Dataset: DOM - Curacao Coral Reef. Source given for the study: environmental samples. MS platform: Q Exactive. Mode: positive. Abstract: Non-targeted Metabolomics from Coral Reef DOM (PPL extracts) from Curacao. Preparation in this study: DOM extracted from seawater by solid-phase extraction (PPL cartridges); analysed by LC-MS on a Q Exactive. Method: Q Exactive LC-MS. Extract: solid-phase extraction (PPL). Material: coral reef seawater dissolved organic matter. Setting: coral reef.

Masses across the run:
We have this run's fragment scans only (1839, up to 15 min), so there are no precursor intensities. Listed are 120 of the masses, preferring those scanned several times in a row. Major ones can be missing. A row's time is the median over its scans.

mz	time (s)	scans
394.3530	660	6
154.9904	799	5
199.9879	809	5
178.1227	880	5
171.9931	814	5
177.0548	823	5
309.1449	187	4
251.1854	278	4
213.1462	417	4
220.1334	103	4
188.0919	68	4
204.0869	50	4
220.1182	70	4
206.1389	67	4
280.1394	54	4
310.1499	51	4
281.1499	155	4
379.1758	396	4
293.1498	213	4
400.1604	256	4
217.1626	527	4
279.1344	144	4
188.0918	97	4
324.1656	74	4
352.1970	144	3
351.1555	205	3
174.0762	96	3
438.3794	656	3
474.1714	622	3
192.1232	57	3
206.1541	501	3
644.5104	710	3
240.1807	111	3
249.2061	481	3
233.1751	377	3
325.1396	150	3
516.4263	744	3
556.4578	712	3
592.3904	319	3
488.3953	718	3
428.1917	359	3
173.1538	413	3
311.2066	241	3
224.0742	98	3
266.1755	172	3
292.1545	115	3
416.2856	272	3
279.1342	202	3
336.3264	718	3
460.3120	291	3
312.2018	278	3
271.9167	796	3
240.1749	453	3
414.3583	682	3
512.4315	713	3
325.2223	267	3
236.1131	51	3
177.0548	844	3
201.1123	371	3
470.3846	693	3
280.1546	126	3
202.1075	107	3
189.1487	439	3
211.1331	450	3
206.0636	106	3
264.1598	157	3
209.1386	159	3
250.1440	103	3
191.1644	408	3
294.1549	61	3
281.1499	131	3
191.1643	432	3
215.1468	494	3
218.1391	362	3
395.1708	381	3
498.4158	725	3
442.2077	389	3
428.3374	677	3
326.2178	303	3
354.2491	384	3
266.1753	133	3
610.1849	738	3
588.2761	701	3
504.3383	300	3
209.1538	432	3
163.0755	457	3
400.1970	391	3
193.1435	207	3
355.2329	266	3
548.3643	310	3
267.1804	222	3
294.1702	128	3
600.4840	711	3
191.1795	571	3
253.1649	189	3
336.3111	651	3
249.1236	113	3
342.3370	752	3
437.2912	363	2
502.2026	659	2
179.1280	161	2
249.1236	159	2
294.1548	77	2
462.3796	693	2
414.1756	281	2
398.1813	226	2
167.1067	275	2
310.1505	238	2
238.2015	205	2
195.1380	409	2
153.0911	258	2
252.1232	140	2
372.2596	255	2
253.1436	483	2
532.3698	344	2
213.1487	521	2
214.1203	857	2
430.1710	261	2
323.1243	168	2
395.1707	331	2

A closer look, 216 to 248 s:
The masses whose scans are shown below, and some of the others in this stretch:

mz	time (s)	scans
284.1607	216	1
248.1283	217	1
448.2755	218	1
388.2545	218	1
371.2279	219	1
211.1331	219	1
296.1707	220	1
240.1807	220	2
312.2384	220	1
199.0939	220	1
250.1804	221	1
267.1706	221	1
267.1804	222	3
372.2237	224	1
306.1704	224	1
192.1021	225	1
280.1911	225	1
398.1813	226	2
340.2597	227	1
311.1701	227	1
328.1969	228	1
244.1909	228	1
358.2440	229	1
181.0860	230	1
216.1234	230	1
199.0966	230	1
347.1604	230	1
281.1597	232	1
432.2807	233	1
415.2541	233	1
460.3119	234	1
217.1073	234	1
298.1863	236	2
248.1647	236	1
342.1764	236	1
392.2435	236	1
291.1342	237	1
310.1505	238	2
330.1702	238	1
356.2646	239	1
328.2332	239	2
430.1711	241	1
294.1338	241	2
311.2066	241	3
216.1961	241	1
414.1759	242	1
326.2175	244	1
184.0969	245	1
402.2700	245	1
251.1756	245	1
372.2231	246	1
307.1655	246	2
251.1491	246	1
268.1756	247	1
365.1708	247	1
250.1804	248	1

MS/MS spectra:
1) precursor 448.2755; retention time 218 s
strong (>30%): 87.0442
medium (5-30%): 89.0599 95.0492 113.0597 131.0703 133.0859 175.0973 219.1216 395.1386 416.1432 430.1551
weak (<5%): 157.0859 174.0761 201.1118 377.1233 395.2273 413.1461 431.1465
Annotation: Tentative composition C18H42NO11+.
Peak formulas, by exact mass:
  87.0442: C4H7O2+
  89.0599: C4H9O2+
  95.0492: C6H7O+
  113.0597: C6H9O2+
  131.0703: C6H11O3+
  133.0859: C6H13O3+
  175.0973: C8H15O4+

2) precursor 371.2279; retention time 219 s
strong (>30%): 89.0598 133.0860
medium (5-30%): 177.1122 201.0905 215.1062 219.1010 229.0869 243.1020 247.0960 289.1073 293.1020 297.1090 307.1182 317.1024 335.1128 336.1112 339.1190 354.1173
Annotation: [M+H]+ of C16H34O9; probably Octaethylene glycol, OCCOCCOCCOCCOCCOCCOCCOCCO or a near isomer.
Peak formulas, by exact mass:
  89.0598: C4H9O2+
  133.0860: C6H13O3+
  177.1122: C8H17O4+
  201.0905: C13H13O2+
Structure candidates for C16H34O9 [M+H]+, most likely first:
  Octaethylene glycol, OCCOCCOCCOCCOCCOCCOCCOCCO: 0.35
  none of these: 0.65

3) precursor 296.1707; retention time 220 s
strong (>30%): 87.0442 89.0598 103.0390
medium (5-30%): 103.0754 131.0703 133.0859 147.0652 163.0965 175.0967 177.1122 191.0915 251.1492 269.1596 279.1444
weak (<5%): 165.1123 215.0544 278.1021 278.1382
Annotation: [M+NH4]+ of C12H22O7; best candidate, uncertain: 1,4,7,10,13,16-hexaoxacyclooctadecan-2-one, O=C1COCCOCCOCCOCCOCCO1.
Peak formulas, by exact mass:
  87.0442: C4H7O2+
  89.0598: C4H9O2+
  103.0390: C4H7O3+
  103.0754: C5H11O2+
  131.0703: C6H11O3+
  133.0859: C6H13O3+
  147.0652: C6H11O4+
  163.0965: C7H15O4+
  165.1123: C7H17O4+
  175.0967: C8H15O4+
  177.1122: C8H17O4+
  191.0915: C8H15O5+
  251.1492: C11H23O6+ (CH3NO lost)
  269.1596: C11H25O7+ (HCN lost)
  279.1444: C12H23O7+ (NH3 lost)
Structure candidates for C12H22O7 [M+NH4]+, most likely first:
  1,4,7,10,13,16-hexaoxacyclooctadecan-2-one, O=C1COCCOCCOCCOCCOCCO1: 0.66
  none of these: 0.34

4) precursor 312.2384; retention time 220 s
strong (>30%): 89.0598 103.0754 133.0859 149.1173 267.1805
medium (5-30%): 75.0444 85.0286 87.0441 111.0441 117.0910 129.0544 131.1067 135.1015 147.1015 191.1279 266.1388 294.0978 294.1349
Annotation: Likely formula C14H30O6 ([M+NH4]+, ion C14H34NO6+).
Peak formulas, by exact mass:
  75.0444: C3H7O2+
  85.0286: C4H5O2+
  87.0441: C4H7O2+
  89.0598: C4H9O2+
  103.0754: C5H11O2+
  111.0441: C6H7O2+
  117.0910: C6H13O2+
  129.0544: C6H9O3+
  131.1067: C7H15O2+
  133.0859: C6H13O3+
  135.1015: C6H15O3+
  147.1015: C7H15O3+
  149.1173: C7H17O3+
  267.1805: C12H27O6+ (C2H7N lost)

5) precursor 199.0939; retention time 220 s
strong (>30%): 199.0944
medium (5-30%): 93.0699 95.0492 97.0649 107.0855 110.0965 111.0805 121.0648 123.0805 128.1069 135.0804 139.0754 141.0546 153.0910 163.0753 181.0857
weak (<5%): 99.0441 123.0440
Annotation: Likely formula C8H16O4 ([M+Na]+, ion C8H16NaO4+). This ion alone may not settle the call.
Peak formulas, by exact mass:
  93.0699: C7H9+
  95.0492: C6H7O+
  97.0649: C6H9O+
  99.0441: C5H7O2+
  107.0855: C8H11+
  111.0805: C7H11O+
  121.0648: C8H9O+
  123.0805: C8H11O+
  139.0754: C8H11O2+
  199.0944: C8H16NaO4+ (precursor)

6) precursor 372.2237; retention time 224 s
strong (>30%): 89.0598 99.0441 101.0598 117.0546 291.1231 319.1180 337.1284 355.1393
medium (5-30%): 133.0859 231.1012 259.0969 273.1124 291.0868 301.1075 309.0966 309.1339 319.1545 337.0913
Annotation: By mass alone: 133.0859 C6H13O3+, 117.0546 C5H9O3+, 101.0598 C5H9O2+, 99.0441 C5H7O2+, 89.0598 C4H9O2+. Commonly read as 133.0859 (polyethylene glycol unit), 89.0598 (polyethylene glycol unit), though other structures fit.

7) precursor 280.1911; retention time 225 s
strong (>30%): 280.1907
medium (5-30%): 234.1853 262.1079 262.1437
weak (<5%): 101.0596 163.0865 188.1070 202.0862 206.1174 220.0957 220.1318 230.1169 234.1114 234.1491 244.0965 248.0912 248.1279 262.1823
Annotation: Tentative composition C16H26NO3+.

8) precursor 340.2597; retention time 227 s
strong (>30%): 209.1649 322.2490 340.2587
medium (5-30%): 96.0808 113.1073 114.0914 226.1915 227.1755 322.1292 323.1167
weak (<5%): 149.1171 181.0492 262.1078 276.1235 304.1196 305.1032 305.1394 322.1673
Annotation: [M+H]+ of C18H33N3O3; best candidate, uncertain: O=C1CCCCCNC(=O)CCCCCNC(=O)CCCCCN1. Likely class: Lactams.
Peak formulas, by exact mass:
  96.0808: C6H10N+
  113.1073: C6H13N2+
  114.0914: C6H12NO+
  149.1171: C7H17O3+
  209.1649: C12H21N2O+
  226.1915: C12H24N3O+
  227.1755: C12H23N2O2+
  322.2490: C18H32N3O2+ (H2O lost)
  340.2587: C18H34N3O3+ (precursor)
Structure candidates, most likely first:
  O=C1CCCCCNC(=O)CCCCCNC(=O)CCCCCN1 as [M+H]+: 0.67
  6-[6-(6-aminohexanoylamino)hexanoylamino]hexanoic acid, NCCCCCC(=O)NCCCCCC(=O)NCCCCCC(=O)O as [M+H-H2O]+: 0.03
  none of these: 0.30

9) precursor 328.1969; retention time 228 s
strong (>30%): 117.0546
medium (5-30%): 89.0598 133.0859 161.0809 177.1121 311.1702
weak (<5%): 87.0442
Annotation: Likely COC(=O)COCCOCCOCCOCCOCCO (C13H26O8, [M+NH4]+). Likely class: Carboxylic acids and derivatives.
Peak formulas, by exact mass:
  89.0598: C4H9O2+
  117.0546: C5H9O3+
  133.0859: C6H13O3+
  161.0809: C7H13O4+
  177.1121: C8H17O4+
  311.1702: C13H27O8+ (NH3 lost)
Structure candidates for C13H26O8 [M+NH4]+, most likely first:
  COC(=O)COCCOCCOCCOCCOCCO: 0.73
  none of these: 0.27

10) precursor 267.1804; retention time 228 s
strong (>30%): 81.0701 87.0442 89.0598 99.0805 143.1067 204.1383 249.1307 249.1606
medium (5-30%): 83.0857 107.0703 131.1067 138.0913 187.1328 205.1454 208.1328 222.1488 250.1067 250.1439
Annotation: Candidate ion formulas, none certain: C12H27O6+, score 0.38. By mass alone: 138.0913 C8H12NO+, 131.1067 C7H15O2+, 107.0703 C4H11O3+, 89.0598 C4H9O2+. Commonly read as 89.0598 (polyethylene glycol unit), though other structures fit.

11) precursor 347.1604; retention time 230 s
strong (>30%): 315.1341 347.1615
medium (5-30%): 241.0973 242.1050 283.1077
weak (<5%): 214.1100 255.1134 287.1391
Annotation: Tentatively COc1cc(-c2nc3c(n2O)C(=O)CC(C)(C)C3)cc(OC)c1OC or a related isomer (C18H22N2O5, [M+H]+).
Peak formulas, by exact mass:
  241.0973: C14H13N2O2+
  283.1077: C16H15N2O3+
  315.1341: C17H19N2O4+ (CH4O lost)
  347.1615: C18H23N2O5+ (precursor)

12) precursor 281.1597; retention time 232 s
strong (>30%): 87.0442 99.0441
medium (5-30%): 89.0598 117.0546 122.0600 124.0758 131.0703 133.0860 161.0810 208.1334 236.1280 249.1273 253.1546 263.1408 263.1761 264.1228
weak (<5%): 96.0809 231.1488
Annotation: Candidate ion formulas, none certain: C12H25O7+, score 0.43. By mass alone: 161.0810 C7H13O4+, 133.0860 C6H13O3+, 131.0703 C6H11O3+, 124.0758 C7H10NO+, 122.0600 C7H8NO+, 117.0546 C5H9O3+, 89.0598 C4H9O2+, 87.0442 C4H7O2+. Commonly read as 89.0598 (polyethylene glycol unit), though other structures fit.

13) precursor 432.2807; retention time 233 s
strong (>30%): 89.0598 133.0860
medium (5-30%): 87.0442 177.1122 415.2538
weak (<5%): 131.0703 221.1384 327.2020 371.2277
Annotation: Likely Nonaethylene glycol, OCCOCCOCCOCCOCCOCCOCCOCCOCCO (C18H38O10, [M+NH4]+). Likely class: Organooxygen compounds.
Peak formulas, by exact mass:
  87.0442: C4H7O2+
  89.0598: C4H9O2+
  133.0860: C6H13O3+
  177.1122: C8H17O4+
  415.2538: C18H39O10+ (NH3 lost)
Structure candidates for C18H38O10 [M+NH4]+, most likely first:
  Nonaethylene glycol, OCCOCCOCCOCCOCCOCCOCCOCCOCCO: 0.88
  none of these: 0.12

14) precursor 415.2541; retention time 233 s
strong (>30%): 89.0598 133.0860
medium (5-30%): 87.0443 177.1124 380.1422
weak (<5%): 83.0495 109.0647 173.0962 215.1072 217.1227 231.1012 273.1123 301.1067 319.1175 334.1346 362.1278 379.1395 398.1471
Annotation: Appears at about the same time as scan 13, and the two masses fit one molecule, C18H38O10, as [M+NH4]+ there and [M+H]+ here. Likely Nonaethylene glycol, OCCOCCOCCOCCOCCOCCOCCOCCOCCO (C18H38O10, [M+H]+).
Peak formulas, by exact mass:
  87.0443: C4H7O2+
  89.0598: C4H9O2+
  133.0860: C6H13O3+
  177.1124: C8H17O4+
Structure candidates for C18H38O10 [M+H]+, most likely first:
  Nonaethylene glycol, OCCOCCOCCOCCOCCOCCOCCOCCOCCO: 0.87
  none of these: 0.13

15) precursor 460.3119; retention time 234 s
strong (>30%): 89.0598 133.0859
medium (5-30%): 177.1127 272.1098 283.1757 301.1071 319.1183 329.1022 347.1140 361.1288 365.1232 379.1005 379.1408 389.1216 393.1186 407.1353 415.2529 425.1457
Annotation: Likely formula C20H42O10 ([M+NH4]+, ion C20H46NO10+).
Peak formulas, by exact mass:
  89.0598: C4H9O2+
  133.0859: C6H13O3+
  177.1127: C8H17O4+
  283.1757: C12H27O7+
  415.2529: C18H39O10+ (C2H7N lost)

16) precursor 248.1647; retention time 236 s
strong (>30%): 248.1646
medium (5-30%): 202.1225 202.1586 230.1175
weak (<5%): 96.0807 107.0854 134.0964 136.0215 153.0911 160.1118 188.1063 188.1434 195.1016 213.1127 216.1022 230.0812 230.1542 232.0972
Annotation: Likely formula C15H21NO2 ([M+H]+, ion C15H22NO2+).
Peak formulas, by exact mass:
  96.0807: C6H10N+
  107.0854: C8H11+
  134.0964: C9H12N+
  153.0911: C9H13O2+ (C6H9N lost)
  160.1118: C11H14N+ (C4H8O2 lost)
  188.1063: C12H14NO+ (C3H8O lost)
  188.1434: C13H18N+ (C2H4O2 lost)
  202.1225: C13H16NO+ (C2H6O lost)
  202.1586: C14H20N+ (CH2O2 lost)
  230.1542: C15H20NO+ (H2O lost)
  248.1646: C15H22NO2+ (precursor)

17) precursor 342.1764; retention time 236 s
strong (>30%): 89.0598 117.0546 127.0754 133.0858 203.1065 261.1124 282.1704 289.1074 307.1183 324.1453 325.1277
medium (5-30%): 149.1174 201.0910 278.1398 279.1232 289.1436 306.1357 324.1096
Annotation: Composition C13H28NO9+; not identified further. This scan alone may not settle the call. Some main peaks are unassigned, so the spectrum may be mixed.

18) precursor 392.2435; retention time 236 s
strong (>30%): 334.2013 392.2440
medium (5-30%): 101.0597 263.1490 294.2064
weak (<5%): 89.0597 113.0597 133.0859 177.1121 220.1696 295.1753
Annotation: Tentative composition C22H34NO5+.
Peak formulas, by exact mass:
  101.0597: C5H9O2+
  294.2064: C17H28NO3+ (C5H6O2 lost)
  334.2013: C19H28NO4+ (C3H6O lost)
  392.2440: C22H34NO5+ (precursor)

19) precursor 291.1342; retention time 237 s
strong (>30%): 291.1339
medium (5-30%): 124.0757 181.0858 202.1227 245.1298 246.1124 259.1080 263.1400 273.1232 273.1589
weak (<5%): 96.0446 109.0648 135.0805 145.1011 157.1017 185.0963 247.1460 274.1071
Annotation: Composition C15H19N2O4+; not identified further.
Peak formulas, by exact mass:
  96.0446: C5H6NO+
  109.0648: C7H9O+
  124.0757: C7H10NO+
  135.0805: C9H11O+
  145.1011: C11H13+
  157.1017: C12H13+
  181.0858: C10H13O3+
  185.0963: C13H13O+
  202.1227: C13H16NO+ (C2H3NO3 lost)
  246.1124: C14H16NO3+ (CH3NO lost)
  259.1080: C14H15N2O3+ (CH4O lost)
  263.1400: C14H19N2O3+ (CO lost)
  273.1232: C15H17N2O3+ (H2O lost)
  274.1071: C15H16NO4+ (NH3 lost)
  291.1339: C15H19N2O4+ (precursor)

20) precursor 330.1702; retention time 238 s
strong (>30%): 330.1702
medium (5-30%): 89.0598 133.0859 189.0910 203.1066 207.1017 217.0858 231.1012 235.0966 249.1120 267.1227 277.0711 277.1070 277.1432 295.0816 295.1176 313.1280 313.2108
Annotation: Tentative composition C19H24NO4+.
Peak formulas, by exact mass:
  189.0910: C12H13O2+
  203.1066: C13H15O2+
  207.1017: C12H15O3+
  217.0858: C13H13O3+
  231.1012: C14H15O3+ (C5H9NO lost)
  235.0966: C13H15O4+ (C6H9N lost)
  249.1120: C14H17O4+ (C5H7N lost)
  277.1432: C16H21O4+ (C3H3N lost)
  330.1702: C19H24NO4+ (precursor)
Structure candidates for C19H23NO4 [M+H]+, most likely first:
  Naloxol, C=CCN1CCC23c4c5ccc(O)c4OC2C(O)CCC3(O)C1C5: 0.21
  none of these: 0.79

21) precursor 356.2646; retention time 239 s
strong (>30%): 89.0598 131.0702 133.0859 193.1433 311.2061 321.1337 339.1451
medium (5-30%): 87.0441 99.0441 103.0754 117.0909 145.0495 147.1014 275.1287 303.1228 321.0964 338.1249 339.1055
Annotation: Likely formula C16H34O7 ([M+NH4]+, ion C16H38NO7+).
Peak formulas, by exact mass:
  87.0441: C4H7O2+
  89.0598: C4H9O2+
  99.0441: C5H7O2+
  103.0754: C5H11O2+
  117.0909: C6H13O2+
  131.0702: C6H11O3+
  133.0859: C6H13O3+
  145.0495: C6H9O4+
  147.1014: C7H15O3+
  193.1433: C9H21O4+
  311.2061: C14H31O7+ (C2H7N lost)

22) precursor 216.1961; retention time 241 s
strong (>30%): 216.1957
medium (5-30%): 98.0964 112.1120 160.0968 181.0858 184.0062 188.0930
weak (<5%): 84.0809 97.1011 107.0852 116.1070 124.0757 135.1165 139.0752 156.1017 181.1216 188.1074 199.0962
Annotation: Tentative composition C12H26NO2+.

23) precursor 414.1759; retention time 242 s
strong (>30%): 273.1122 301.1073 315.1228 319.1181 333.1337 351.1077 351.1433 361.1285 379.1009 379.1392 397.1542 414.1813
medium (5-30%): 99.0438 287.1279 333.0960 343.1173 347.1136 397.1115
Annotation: Candidate ion formulas, none certain: C19H28NO9+, score 0.77. Top candidate: [M+NH4]+ of C19H24O9. If C19H28NO9+: peaks explained: 379.1392 C19H23O8+, 361.1285 C19H21O7+, 351.1433 C18H23O7+, 351.1077 C17H19O8+, 347.1136 C18H19O7+, 343.1173 C19H19O6+, 333.1337 C18H21O6+, 333.0960 C17H17O7+, 319.1181 C17H19O6+, 315.1228 C18H19O5+, 301.1073 C17H17O5+, 287.1279 C17H19O4+, 273.1122 C16H17O4+, 99.0438 C5H7O2+. Neutral losses: H2O + NH3 to 379.1392.

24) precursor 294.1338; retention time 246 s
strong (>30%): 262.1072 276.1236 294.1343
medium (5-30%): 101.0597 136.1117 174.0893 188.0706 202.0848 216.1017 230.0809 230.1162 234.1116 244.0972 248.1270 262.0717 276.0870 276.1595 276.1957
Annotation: Likely formula C15H19NO5 ([M+H]+, ion C15H20NO5+). This scan alone may not settle the call.
Peak formulas, by exact mass:
  101.0597: C5H9O2+
  136.1117: C9H14N+
  188.0706: C11H10NO2+
  216.1017: C13H14NO2+ (C2H6O3 lost)
  230.0809: C13H12NO3+
  234.1116: C13H16NO3+ (C2H4O2 lost)
  244.0972: C14H14NO3+
  262.1072: C14H16NO4+ (CH4O lost)
  276.1236: C15H18NO4+ (H2O lost)
  294.1343: C15H20NO5+ (precursor)

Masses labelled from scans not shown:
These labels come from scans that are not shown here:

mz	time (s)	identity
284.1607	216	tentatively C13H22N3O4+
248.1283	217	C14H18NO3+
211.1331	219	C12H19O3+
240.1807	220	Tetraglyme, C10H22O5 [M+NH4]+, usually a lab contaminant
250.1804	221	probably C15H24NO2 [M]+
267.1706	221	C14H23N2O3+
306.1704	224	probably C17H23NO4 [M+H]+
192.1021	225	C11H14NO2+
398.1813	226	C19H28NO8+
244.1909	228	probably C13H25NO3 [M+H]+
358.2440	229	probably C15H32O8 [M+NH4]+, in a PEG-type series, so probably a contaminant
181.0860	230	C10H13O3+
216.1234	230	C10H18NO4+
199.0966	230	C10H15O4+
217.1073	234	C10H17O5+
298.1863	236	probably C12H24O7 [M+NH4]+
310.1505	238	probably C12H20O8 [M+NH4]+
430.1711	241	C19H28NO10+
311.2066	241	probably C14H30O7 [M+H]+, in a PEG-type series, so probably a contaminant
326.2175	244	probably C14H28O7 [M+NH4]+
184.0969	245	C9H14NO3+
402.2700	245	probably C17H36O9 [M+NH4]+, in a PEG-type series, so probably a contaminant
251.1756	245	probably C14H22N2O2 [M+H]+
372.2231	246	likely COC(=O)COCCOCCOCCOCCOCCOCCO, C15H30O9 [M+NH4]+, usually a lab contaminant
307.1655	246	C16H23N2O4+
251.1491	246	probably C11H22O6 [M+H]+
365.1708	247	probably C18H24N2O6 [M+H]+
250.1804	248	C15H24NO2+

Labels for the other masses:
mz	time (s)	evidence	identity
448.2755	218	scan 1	tentatively C18H42NO11+
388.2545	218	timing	probably [M+NH4]+ of the molecule that gives 371.2279 (likely Octaethylene glycol or an isomer), usually a lab contaminant
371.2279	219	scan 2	likely Octaethylene glycol or an isomer, C16H34O9 [M+H]+, usually a lab contaminant
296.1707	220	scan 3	tentatively 1,4,7,10,13,16-hexaoxacyclooctadecan-2-one, C12H22O7 [M+NH4]+, usually a lab contaminant
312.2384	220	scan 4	probably C14H30O6 [M+NH4]+
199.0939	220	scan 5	probably C8H16O4 [M+Na]+
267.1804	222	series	likely a PEG-type polymer or detergent, one of a series 44.026 Da apart in neutral mass
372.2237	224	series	likely a PEG-type polymer or detergent, one of a series 44.026 Da apart in neutral mass
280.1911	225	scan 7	tentatively C16H26NO3+
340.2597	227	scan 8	tentatively O=C1CCCCCNC(=O)CCCCCNC(=O)CCCCCN1, C18H33N3O3 [M+H]+, usually a lab contaminant
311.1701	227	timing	probably [M+H]+ of the molecule that gives 328.1969 (likely COC(=O)COCCOCCOCCOCCOCCO), usually a lab contaminant
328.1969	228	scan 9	likely COC(=O)COCCOCCOCCOCCOCCO, C13H26O8 [M+NH4]+, usually a lab contaminant
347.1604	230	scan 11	tentatively COc1cc(-c2nc3c(n2O)C(=O)CC(C)(C)C3)cc(OC)c1OC or an isomer, C18H22N2O5 [M+H]+
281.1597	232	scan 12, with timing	probably [M+H]+ of the molecule that gives 298.1863 (C12H24O7)
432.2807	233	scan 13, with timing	probably [M+NH4]+ of the molecule that gives 415.2541 (likely Nonaethylene glycol), usually a lab contaminant
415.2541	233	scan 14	likely Nonaethylene glycol, C18H38O10 [M+H]+, usually a lab contaminant
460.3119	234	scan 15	probably C20H42O10 [M+NH4]+, in a PEG-type series, so probably a contaminant
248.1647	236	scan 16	probably C15H21NO2 [M+H]+
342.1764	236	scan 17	probably C13H28NO9+ (the spectrum may be mixed)
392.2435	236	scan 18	tentatively C22H34NO5+
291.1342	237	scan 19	C15H19N2O4+
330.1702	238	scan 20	tentatively C19H24NO4+
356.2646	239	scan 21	probably C16H34O7 [M+NH4]+
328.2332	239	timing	probably [M+NH4]+ of the molecule that gives 311.2066 (C14H30O7), in a PEG-type series, so probably a contaminant
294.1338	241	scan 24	probably C15H19NO5 [M+H]+
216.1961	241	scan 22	tentatively C12H26NO2+
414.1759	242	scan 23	unknown
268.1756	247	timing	probably [M+NH4]+ of the molecule that gives 251.1491 (C11H22O6)

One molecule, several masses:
- At 219 s, 2 masses probably come from one molecule, likely Octaethylene glycol or an isomer (C16H34O9), usually a lab contaminant: 371.2279 [M+H]+ and 388.2545 [M+NH4]+.
- At 228 s, 2 masses probably come from one molecule, likely COC(=O)COCCOCCOCCOCCOCCO (C13H26O8), usually a lab contaminant: 328.1969 [M+NH4]+ and 311.1701 [M+H]+.
- At 233 s, 2 masses probably come from one molecule, likely Nonaethylene glycol (C18H38O10), usually a lab contaminant: 415.2541 [M+H]+ and 432.2807 [M+NH4]+.
- At 236 s, 2 masses probably come from one molecule, C12H24O7: 298.1863 [M+NH4]+ and 281.1597 [M+H]+.
- At 241 s, 2 masses probably come from one molecule, C14H30O7, in a PEG-type series, so probably a contaminant: 311.2066 [M+H]+ and 328.2332 [M+NH4]+.
- At 246 s, 2 masses probably come from one molecule, C11H22O6: 251.1491 [M+H]+ and 268.1756 [M+NH4]+.